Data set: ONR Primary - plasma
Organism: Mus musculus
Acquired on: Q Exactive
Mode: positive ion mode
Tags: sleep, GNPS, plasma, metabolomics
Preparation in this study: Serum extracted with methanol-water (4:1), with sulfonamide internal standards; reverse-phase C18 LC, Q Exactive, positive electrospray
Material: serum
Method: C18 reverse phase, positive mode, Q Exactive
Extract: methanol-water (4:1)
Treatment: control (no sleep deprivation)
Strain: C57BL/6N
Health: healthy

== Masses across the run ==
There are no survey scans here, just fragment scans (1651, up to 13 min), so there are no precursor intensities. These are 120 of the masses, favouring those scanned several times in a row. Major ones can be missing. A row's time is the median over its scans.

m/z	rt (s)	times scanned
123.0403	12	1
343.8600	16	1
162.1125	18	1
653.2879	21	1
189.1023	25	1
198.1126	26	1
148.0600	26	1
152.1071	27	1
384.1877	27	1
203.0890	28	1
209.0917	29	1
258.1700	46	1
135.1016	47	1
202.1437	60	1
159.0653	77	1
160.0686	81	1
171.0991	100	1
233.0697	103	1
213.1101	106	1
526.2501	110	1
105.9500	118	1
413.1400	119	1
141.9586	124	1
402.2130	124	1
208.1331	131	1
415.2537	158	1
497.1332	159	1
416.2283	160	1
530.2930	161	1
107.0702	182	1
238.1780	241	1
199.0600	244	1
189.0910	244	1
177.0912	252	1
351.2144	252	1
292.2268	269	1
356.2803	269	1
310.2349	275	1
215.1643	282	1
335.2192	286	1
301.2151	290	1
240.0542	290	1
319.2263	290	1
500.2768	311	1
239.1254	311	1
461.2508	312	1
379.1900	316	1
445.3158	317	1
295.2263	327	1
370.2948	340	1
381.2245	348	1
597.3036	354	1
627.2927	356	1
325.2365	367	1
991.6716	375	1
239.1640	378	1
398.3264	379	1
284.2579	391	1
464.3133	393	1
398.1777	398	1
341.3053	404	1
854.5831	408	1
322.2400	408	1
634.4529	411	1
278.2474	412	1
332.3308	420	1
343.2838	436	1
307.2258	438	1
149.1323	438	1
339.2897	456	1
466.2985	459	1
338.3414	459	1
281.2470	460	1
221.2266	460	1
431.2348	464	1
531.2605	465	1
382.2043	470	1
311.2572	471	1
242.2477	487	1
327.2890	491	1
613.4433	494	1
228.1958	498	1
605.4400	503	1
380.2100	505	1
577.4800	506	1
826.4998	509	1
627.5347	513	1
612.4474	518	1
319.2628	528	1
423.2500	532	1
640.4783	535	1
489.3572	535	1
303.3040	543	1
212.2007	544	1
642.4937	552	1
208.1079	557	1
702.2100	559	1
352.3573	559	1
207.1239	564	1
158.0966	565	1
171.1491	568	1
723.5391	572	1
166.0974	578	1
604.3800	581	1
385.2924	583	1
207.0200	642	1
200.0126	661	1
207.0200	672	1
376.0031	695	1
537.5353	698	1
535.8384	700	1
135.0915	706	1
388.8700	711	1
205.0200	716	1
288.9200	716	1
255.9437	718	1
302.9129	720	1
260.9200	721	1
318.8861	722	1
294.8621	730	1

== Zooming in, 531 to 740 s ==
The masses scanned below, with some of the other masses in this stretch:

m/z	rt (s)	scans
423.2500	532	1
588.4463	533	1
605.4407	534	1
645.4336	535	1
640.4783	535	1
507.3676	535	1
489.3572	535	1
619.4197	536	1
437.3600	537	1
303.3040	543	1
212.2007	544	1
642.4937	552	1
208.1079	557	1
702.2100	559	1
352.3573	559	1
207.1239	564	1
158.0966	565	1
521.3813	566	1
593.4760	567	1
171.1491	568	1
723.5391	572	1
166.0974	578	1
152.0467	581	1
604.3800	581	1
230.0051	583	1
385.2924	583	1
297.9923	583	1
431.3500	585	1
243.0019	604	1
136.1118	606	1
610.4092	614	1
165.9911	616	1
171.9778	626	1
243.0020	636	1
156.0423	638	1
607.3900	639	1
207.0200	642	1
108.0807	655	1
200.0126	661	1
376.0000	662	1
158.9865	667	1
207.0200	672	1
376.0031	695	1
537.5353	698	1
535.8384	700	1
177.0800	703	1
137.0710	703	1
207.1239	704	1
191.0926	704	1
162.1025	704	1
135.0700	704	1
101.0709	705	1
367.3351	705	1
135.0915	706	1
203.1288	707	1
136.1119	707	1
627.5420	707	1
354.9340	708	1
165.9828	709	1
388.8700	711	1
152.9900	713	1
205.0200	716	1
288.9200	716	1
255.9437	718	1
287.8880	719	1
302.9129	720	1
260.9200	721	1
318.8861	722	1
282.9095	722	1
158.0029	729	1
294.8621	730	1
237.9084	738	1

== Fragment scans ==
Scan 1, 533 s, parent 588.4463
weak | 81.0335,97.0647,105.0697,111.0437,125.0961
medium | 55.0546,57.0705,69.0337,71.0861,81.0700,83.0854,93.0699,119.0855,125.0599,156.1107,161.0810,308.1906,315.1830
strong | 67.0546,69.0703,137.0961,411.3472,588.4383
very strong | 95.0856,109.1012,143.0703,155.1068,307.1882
Ion C32H62NO8+, likely [M+NH4]+ of C32H58O8; structure open. (p = 0.98).
Annotated peaks: m/z 55.0546 C4H7+; m/z 57.0705 C4H9+; m/z 67.0546 C5H7+; m/z 69.0337 C4H5O+; m/z 69.0703 C5H9+; m/z 71.0861 C5H11+; m/z 81.0335 C5H5O+; m/z 81.0700 C6H9+; m/z 83.0854 C6H11+; m/z 93.0699 C7H9+; m/z 95.0856 C7H11+; m/z 97.0647 C6H9O+; m/z 105.0697 C8H9+; m/z 109.1012 C8H13+; m/z 111.0437 C6H7O2+; m/z 119.0855 C9H11+; m/z 125.0599 C7H9O2+; m/z 125.0961 C8H13O+; m/z 137.0961 C9H13O+; m/z 143.0703 C7H11O3+; m/z 155.1068 C9H15O2+; m/z 161.0810 C7H13O4+; m/z 315.1830 C19H25NO3+•; m/z 411.3472 C25H47O4+

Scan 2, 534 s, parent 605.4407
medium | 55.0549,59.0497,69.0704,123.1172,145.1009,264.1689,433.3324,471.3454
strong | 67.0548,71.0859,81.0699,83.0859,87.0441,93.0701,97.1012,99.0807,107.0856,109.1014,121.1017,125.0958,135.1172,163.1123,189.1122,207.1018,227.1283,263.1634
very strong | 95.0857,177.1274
Level 4: C36H60O7 | [M+H]+.
Annotated peaks: m/z 55.0549 C4H7+; m/z 59.0497 C3H7O+; m/z 67.0548 C5H7+; m/z 69.0704 C5H9+; m/z 71.0859 C5H11+; m/z 81.0699 C6H9+; m/z 83.0859 C6H11+; m/z 87.0441 C4H7O2+; m/z 93.0701 C7H9+; m/z 95.0857 C7H11+; m/z 97.1012 C7H13+; m/z 99.0807 C6H11O+; m/z 107.0856 C8H11+; m/z 109.1014 C8H13+; m/z 121.1017 C9H13+; m/z 123.1172 C9H15+; m/z 125.0958 C8H13O+; m/z 135.1172 C10H15+; m/z 145.1009 C11H13+; m/z 163.1123 C11H15O+; m/z 177.1274 C12H17O+; m/z 189.1122 C9H17O4+; m/z 207.1018 C12H15O3+; m/z 227.1283 C12H19O4+; m/z 263.1634 C16H23O3+; m/z 433.3324 C27H45O4+; m/z 471.3454 C30H47O4+

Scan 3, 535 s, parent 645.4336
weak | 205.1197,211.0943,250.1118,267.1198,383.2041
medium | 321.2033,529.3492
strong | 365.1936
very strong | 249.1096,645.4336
Ion C36H62NaO8+, likely [M+Na]+ of C36H62O8; structure open. (p = 0.96).
Annotated peaks: m/z 249.1096 C12H18NaO4+; m/z 321.2033 C17H30NaO4+; m/z 365.1936 C18H30NaO6+; m/z 529.3492 C30H50NaO6+; m/z 645.4336 precursor

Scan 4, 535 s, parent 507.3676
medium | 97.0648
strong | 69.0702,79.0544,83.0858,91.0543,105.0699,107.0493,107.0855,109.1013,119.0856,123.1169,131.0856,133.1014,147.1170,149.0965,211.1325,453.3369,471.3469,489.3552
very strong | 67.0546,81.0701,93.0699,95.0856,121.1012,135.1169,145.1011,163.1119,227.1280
The ion is C30H51O6+. (p = 0.99).
Annotated peaks: m/z 67.0546 C5H7+; m/z 69.0702 C5H9+; m/z 79.0544 C6H7+; m/z 81.0701 C6H9+; m/z 83.0858 C6H11+; m/z 91.0543 C7H7+; m/z 93.0699 C7H9+; m/z 95.0856 C7H11+; m/z 97.0648 C6H9O+; m/z 105.0699 C8H9+; m/z 107.0493 C7H7O+; m/z 107.0855 C8H11+; m/z 109.1013 C8H13+; m/z 119.0856 C9H11+; m/z 121.1012 C9H13+; m/z 123.1169 C9H15+; m/z 131.0856 C10H11+; m/z 133.1014 C10H13+; m/z 135.1169 C10H15+; m/z 145.1011 C11H13+; m/z 147.1170 C11H15+; m/z 149.0965 C10H13O+; m/z 163.1119 C11H15O+; m/z 211.1325 C12H19O3+; m/z 227.1280 C12H19O4+; m/z 453.3369 C30H45O3+ loss of 3 H2O; m/z 471.3469 C30H47O4+ loss of 2 H2O; m/z 489.3552 C30H49O5+ loss of H2O

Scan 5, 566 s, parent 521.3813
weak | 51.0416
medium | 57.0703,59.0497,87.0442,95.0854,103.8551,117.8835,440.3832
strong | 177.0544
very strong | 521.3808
Ion C29H54NaO6+, likely [M+Na]+ of C29H54O6; structure open. This ion alone may not settle the call. (p = 0.89).
Annotated peaks: m/z 57.0703 C4H9+; m/z 59.0497 C3H7O+; m/z 87.0442 C4H7O2+; m/z 95.0854 C7H11+; m/z 177.0544 C10H9O3+; m/z 521.3808 precursor

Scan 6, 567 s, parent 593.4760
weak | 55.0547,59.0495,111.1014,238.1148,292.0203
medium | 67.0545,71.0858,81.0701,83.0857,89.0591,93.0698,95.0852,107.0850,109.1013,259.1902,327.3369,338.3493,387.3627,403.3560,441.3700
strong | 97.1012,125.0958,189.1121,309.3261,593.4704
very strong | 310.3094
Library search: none. No confident formula. Low-mass fragments fit 109.1013 C8H13+, 107.0850 C8H11+, 97.1012 C7H13+, 95.0852 C7H11+, 93.0698 C7H9+, 89.0591 C4H9O2+, 83.0857 C6H11+, 81.0701 C6H9+, 71.0858 C5H11+, 67.0545 C5H7+.

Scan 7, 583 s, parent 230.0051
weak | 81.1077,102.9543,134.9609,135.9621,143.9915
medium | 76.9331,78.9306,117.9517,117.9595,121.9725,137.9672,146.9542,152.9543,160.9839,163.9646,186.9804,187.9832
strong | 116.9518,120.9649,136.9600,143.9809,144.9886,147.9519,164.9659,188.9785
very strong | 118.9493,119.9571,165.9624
Reads as inorganic or metal-containing ion. (p = 0.80)

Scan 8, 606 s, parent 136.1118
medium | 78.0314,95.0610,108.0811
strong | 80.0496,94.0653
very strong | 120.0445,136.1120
The ion is C9H14N+.

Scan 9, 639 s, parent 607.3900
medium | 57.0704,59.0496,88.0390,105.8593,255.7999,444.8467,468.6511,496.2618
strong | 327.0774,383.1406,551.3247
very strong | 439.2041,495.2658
Ion C38H56O4P+, likely [M+H]+ of C38H55O4P; structure open. (p = 0.96). Likely class: Organic phosphoric acids and derivatives.
Possible structures for C38H55O4P [M+H]+ (probability): CC(C)(C)c1ccc(OP(=O)(Oc2ccc(C(C)(C)C)cc2C(C)(C)C)Oc2ccc(C(C)(C)C)cc2C(C)(C)C)cc1 (in silico), p=0.15; (2-tert-butylphenyl) bis(2,4-ditert-butylphenyl) phosphate, CC(C)(C)c1ccc(OP(=O)(Oc2ccccc2C(C)(C)C)Oc2ccc(C(C)(C)C)cc2C(C)(C)C)c(C(C)(C)C)c1, p=0.14; not listed, p=0.71
Annotated peaks: m/z 57.0704 C4H9+; m/z 59.0496 C3H7O+; m/z 327.0774 C18H16O4P+; m/z 383.1406 C22H24O4P+; m/z 439.2041 C26H32O4P+; m/z 495.2658 C30H40O4P+

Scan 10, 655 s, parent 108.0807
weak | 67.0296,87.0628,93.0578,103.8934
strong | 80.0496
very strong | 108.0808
Ion C7H10N+, likely [M+H]+ of C7H9N; structure open. (p = 0.93).
Possible structures for C7H9N [M+H]+ (probability): 3-ethylpyridine, CCc1cccnc1, p=0.09; 2-ethylpyridine, CCc1ccccn1, p=0.09; not listed, p=0.82
Annotated peaks: m/z 80.0496 C5H6N+ loss of C2H4; m/z 93.0578 C6H7N+•; m/z 108.0808 precursor

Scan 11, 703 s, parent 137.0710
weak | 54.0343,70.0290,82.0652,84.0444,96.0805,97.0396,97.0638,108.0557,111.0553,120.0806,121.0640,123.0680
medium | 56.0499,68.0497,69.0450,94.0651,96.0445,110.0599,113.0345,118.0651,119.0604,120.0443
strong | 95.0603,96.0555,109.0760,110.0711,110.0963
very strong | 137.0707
The ion is C7H9N2O+. (p = 0.99).
Annotated peaks: m/z 54.0343 C3H4N+ loss of C4H5NO; m/z 56.0499 C3H6N+ loss of C4H3NO; m/z 68.0497 C4H6N+ loss of C3H3NO; m/z 69.0450 C3H5N2+ loss of C4H4O; m/z 70.0290 C3H4NO+ loss of C4H5N; m/z 82.0652 C5H8N+ loss of C2HNO; m/z 84.0444 C4H6NO+ loss of C3H3N; m/z 94.0651 C6H8N+ loss of HNCO; m/z 95.0603 C5H7N2+ loss of C2H2O; m/z 96.0445 C5H6NO+ loss of C2H3N; m/z 97.0396 C4H5N2O+ loss of C3H4; m/z 109.0760 C6H9N2+ loss of CO; m/z 110.0599 C6H8NO+ loss of HCN; m/z 111.0553 C5H7N2O+ loss of C2H2; m/z 119.0604 C7H7N2+ loss of H2O; m/z 120.0443 C7H6NO+ loss of NH3; m/z 137.0707 precursor

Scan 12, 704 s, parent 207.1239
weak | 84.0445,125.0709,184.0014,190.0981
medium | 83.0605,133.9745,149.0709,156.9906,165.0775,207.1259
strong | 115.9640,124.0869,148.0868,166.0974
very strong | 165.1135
The ion is C10H15N4O+. (p = 0.95).
Annotated peaks: m/z 83.0605 C4H7N2+; m/z 124.0869 C6H10N3+ loss of C4H5NO; m/z 125.0709 C6H9N2O+ loss of C4H6N2; m/z 148.0868 C8H10N3+ loss of C2H5NO; m/z 149.0709 C8H9N2O+ loss of C2H6N2; m/z 165.0775 C7H9N4O+ loss of C3H6; m/z 165.1135 C8H13N4+ loss of C2H2O; m/z 166.0974 C8H12N3O+ loss of C2H3N; m/z 207.1259 precursor

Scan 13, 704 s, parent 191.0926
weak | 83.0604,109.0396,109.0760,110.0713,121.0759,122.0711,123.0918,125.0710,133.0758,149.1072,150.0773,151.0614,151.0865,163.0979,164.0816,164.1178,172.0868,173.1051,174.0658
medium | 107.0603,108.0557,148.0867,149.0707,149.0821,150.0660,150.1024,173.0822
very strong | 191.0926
The ion is C9H11N4O+. (p = 0.99).
Annotated peaks: m/z 83.0604 C4H7N2+; m/z 107.0603 C6H7N2+ loss of C3H4N2O; m/z 108.0557 C5H6N3+ loss of C4H5NO; m/z 109.0396 C5H5N2O+ loss of C4H6N2; m/z 109.0760 C6H9N2+ loss of C3H2N2O; m/z 110.0713 C5H8N3+ loss of C4H3NO; m/z 121.0759 C7H9N2+ loss of C2H2N2O; m/z 122.0711 C6H8N3+ loss of C3H3NO; m/z 123.0918 C7H11N2+ loss of C2N2O; m/z 125.0710 C6H9N2O+ loss of C3H2N2; m/z 133.0758 C8H9N2+ loss of CH2N2O; m/z 148.0867 C8H10N3+ loss of HNCO; m/z 149.0707 C8H9N2O+ loss of CH2N2; m/z 149.0821 C7H9N4+ loss of C2H2O; m/z 150.0660 C7H8N3O+ loss of C2H3N; m/z 151.0614 C6H7N4O+ loss of C3H4; m/z 151.0865 C8H11N2O+ loss of CN2; m/z 163.0979 C8H11N4+ loss of CO; m/z 164.0816 C8H10N3O+ loss of HCN; m/z 173.0822 C9H9N4+ loss of H2O; m/z 174.0658 C9H8N3O+ loss of NH3; m/z 191.0926 precursor

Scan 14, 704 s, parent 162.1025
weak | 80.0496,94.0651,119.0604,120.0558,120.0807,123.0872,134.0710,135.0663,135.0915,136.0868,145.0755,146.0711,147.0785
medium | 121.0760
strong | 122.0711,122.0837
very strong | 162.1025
The ion is C9H12N3+. (p = 1.00).
Annotated peaks: m/z 80.0496 C5H6N+ loss of C4H6N2; m/z 94.0651 C6H8N+ loss of C3H4N2; m/z 119.0604 C7H7N2+ loss of C2H5N; m/z 120.0558 C6H6N3+ loss of C3H6; m/z 121.0760 C7H9N2+ loss of C2H3N; m/z 122.0711 C6H8N3+ loss of C3H4; m/z 122.0837 C7H10N2+•; m/z 134.0710 C7H8N3+ loss of C2H4; m/z 135.0915 C8H11N2+ loss of HCN; m/z 136.0868 C7H10N3+ loss of C2H2; m/z 145.0755 C9H9N2+ loss of NH3; m/z 162.1025 precursor

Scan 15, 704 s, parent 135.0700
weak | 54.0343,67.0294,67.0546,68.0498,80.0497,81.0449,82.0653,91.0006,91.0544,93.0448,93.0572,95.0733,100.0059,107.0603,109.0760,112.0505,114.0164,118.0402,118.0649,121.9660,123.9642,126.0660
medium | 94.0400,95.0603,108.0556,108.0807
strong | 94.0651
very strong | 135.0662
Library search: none. No confident formula. Low-mass fragments fit 82.0653 C5H8N+, 80.0497 C5H6N+, 67.0546 C5H7+.

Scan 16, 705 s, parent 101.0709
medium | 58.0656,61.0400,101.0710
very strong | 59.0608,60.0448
Best ion formula, uncertain: C4H9N2O+. (p = 0.88).
Annotated peaks: m/z 58.0656 C3H8N+ loss of HNCO; m/z 59.0608 C2H7N2+ loss of C2H2O; m/z 60.0448 C2H6NO+ loss of C2H3N; m/z 101.0710 precursor

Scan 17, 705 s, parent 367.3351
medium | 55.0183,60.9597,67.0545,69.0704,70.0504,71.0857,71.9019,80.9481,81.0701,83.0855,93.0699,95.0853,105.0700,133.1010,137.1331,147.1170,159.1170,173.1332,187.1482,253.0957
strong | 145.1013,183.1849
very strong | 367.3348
The ion is C27H43+. (p = 0.92). Likely class: Steroids and steroid derivatives.
Possible structures (probability): 4beta-hydroxy-cholesterol (LMST01010014), CC(C)CCCC(C)C1CCC2C3CC=C4C(O)C(O)CCC4(C)C3CCC12C as [M+H-2H2O]+, p=0.35; CC(C)CCCC(C)C1CCC2C3=CC=C4CC=CCC4(C)C3CCC21C as [M+H]+, p=0.08; 7alpha-Hydroxycholesterol, CC(C)CCCC(C)C1CCC2C3C(O)C=C4CC(O)CCC4(C)C3CCC12C as [M+H-2H2O]+, p=0.07; 5Alpha-Cholestan-3Beta-Ol-6-One, CC(C)CCCC(C)C1CCC2C3CC(=O)C4CC(O)CCC4(C)C3CCC12C as [M+H-2H2O]+, p=0.06; 19-Hydroxycholesterol, CC(C)CCCC(C)C1CCC2C3CC=C4CC(O)CCC4(CO)C3CCC12C as [M+H-2H2O]+, p=0.04; not listed, p=0.40
Annotated peaks: m/z 67.0545 C5H7+; m/z 69.0704 C5H9+; m/z 71.0857 C5H11+; m/z 81.0701 C6H9+; m/z 83.0855 C6H11+; m/z 93.0699 C7H9+; m/z 95.0853 C7H11+; m/z 105.0700 C8H9+; m/z 133.1010 C10H13+; m/z 137.1331 C10H17+; m/z 145.1013 C11H13+; m/z 147.1170 C11H15+; m/z 159.1170 C12H15+; m/z 173.1332 C13H17+; m/z 187.1482 C14H19+; m/z 367.3348 precursor

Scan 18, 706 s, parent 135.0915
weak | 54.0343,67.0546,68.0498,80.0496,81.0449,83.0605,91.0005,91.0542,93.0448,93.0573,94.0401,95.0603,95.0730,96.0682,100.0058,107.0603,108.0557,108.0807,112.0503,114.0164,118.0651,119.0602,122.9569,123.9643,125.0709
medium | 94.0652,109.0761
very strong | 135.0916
The ion is C8H11N2+. (p = 1.00).
Annotated peaks: m/z 54.0343 C3H4N+ loss of C5H7N; m/z 67.0546 C5H7+ loss of C3H4N2; m/z 68.0498 C4H6N+ loss of C4H5N; m/z 80.0496 C5H6N+ loss of C3H5N; m/z 81.0449 C4H5N2+ loss of C4H6; m/z 83.0605 C4H7N2+ loss of C4H4; m/z 91.0542 C7H7+ loss of CH4N2; m/z 93.0448 C5H5N2+ loss of C3H6; m/z 94.0652 C6H8N+ loss of C2H3N; m/z 95.0603 C5H7N2+ loss of C3H4; m/z 107.0603 C6H7N2+ loss of C2H4; m/z 108.0807 C7H10N+ loss of HCN; m/z 109.0761 C6H9N2+ loss of C2H2; m/z 118.0651 C8H8N+ loss of NH3; m/z 119.0602 C7H7N2+ loss of CH4; m/z 135.0916 precursor

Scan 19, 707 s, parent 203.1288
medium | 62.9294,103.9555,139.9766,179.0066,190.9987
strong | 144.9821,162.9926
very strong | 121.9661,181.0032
The ion is C11H15N4+. This ion alone may not settle the call. Some main peaks are unassigned, so the spectrum may be mixed.

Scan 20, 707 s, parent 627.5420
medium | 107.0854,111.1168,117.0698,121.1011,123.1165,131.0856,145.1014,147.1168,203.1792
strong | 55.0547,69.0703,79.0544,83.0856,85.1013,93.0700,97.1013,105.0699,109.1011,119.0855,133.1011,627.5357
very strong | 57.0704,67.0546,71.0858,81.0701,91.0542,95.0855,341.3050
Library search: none. Formula candidates: C35H71N4O5+, score 0.20. Low-mass fragments fit 147.1168 C11H15+, 145.1014 C11H13+, 133.1011 C10H13+, 131.0856 C10H11+, 123.1165 C9H15+, 121.1011 C9H13+, 119.0855 C9H11+, 117.0698 C9H9+, 111.1168 C8H15+, 109.1011 C8H13+, 107.0854 C8H11+, 105.0699 C8H9+, 97.1013 C7H13+, 95.0855 C7H11+, 93.0700 C7H9+, 91.0542 C7H7+, 85.1013 C6H13+, 83.0856 C6H11+, 81.0701 C6H9+, 79.0544 C6H7+, 71.0858 C5H11+, 69.0703 C5H9+, 67.0546 C5H7+, 57.0704 C4H9+, 55.0547 C4H7+. Possible markers: 91.0542 (benzyl or tropylium).

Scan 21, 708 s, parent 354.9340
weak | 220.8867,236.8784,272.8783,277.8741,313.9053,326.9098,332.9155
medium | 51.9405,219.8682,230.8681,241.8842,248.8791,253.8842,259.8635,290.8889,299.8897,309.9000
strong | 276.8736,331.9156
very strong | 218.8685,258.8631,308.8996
Reads as inorganic or metal-containing ion. (p = 0.80)

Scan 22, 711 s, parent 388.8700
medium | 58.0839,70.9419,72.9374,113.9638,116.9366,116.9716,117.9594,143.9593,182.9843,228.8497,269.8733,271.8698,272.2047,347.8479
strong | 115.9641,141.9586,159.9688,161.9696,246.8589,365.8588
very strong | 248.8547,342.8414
Reads as inorganic or metal-containing ion. (p = 0.80)

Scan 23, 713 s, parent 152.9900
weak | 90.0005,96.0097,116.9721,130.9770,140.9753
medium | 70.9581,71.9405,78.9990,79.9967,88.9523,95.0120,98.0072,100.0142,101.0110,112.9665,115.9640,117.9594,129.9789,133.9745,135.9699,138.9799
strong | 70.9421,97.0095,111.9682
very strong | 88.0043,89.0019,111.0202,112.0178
Reads as inorganic or metal-containing ion. This scan alone may not settle the call. (p = 0.78)

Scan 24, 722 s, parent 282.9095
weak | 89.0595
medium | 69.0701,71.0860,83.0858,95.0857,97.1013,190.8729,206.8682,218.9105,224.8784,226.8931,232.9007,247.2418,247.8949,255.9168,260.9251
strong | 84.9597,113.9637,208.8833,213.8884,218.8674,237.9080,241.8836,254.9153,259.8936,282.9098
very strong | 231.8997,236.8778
Reads as inorganic or metal-containing ion. (p = 0.80)

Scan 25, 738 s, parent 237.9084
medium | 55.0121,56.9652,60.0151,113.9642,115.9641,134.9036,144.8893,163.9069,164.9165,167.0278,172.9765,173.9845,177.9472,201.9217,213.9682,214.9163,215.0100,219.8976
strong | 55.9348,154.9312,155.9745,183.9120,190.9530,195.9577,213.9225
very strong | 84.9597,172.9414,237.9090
Reads as inorganic or metal-containing ion. (p = 0.80)

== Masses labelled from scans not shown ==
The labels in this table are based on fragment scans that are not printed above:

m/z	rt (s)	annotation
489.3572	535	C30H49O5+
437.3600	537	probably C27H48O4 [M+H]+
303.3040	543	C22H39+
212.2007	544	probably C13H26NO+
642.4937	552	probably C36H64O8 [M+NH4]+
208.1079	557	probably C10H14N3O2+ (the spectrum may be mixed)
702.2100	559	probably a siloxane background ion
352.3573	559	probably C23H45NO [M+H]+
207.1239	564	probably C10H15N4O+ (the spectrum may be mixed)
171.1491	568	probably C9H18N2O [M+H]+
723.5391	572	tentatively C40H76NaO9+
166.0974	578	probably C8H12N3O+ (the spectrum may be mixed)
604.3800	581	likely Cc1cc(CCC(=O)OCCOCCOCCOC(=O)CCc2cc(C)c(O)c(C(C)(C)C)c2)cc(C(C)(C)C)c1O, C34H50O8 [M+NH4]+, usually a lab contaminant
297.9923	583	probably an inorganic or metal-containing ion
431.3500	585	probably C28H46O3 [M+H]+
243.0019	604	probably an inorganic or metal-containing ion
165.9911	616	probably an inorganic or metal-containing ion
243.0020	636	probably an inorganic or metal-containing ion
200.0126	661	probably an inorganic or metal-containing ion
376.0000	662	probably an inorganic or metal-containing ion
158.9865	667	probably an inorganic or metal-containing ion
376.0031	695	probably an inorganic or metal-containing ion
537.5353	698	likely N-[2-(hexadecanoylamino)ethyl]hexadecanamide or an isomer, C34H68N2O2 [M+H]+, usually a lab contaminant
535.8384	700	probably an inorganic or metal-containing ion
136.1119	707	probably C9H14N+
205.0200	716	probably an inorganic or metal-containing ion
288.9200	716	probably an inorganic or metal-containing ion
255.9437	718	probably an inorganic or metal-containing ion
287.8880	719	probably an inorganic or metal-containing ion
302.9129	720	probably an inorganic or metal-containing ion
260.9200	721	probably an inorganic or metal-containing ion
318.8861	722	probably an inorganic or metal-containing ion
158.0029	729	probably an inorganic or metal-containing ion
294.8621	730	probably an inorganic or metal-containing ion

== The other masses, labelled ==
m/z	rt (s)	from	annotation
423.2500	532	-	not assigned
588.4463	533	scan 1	probably C32H58O8 [M+NH4]+
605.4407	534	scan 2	probably C36H60O7 [M+H]+
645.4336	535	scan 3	probably C36H62O8 [M+Na]+
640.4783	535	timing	probably [M+NH4]+ of the molecule that gives 645.4336 (C36H62O8)
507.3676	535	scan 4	C30H51O6+
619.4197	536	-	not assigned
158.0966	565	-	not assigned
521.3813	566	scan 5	probably C29H54O6 [M+Na]+
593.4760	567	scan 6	not assigned
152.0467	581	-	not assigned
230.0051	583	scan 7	probably an inorganic or metal-containing ion
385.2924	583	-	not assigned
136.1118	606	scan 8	probably C9H14N+
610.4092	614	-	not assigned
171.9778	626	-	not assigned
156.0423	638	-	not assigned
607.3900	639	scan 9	probably C38H55O4P [M+H]+
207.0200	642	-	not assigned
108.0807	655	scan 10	probably C7H9N [M+H]+
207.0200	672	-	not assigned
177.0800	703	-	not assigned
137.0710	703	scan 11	C7H9N2O+
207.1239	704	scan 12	C10H15N4O+
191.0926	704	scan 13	C9H11N4O+
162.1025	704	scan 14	C9H12N3+
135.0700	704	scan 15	not assigned
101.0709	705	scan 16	tentatively C4H9N2O+
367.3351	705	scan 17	C27H43+
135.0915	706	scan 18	C8H11N2+
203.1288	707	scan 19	probably C11H15N4+ (the spectrum may be mixed)
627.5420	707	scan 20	not assigned
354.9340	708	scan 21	probably an inorganic or metal-containing ion
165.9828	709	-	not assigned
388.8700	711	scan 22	probably an inorganic or metal-containing ion
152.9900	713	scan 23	probably an inorganic or metal-containing ion
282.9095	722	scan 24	probably an inorganic or metal-containing ion
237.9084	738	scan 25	probably an inorganic or metal-containing ion

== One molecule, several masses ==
- At 535 s, 2 masses probably come from one molecule, C36H62O8: 645.4336 [M+Na]+ and 640.4783 [M+NH4]+.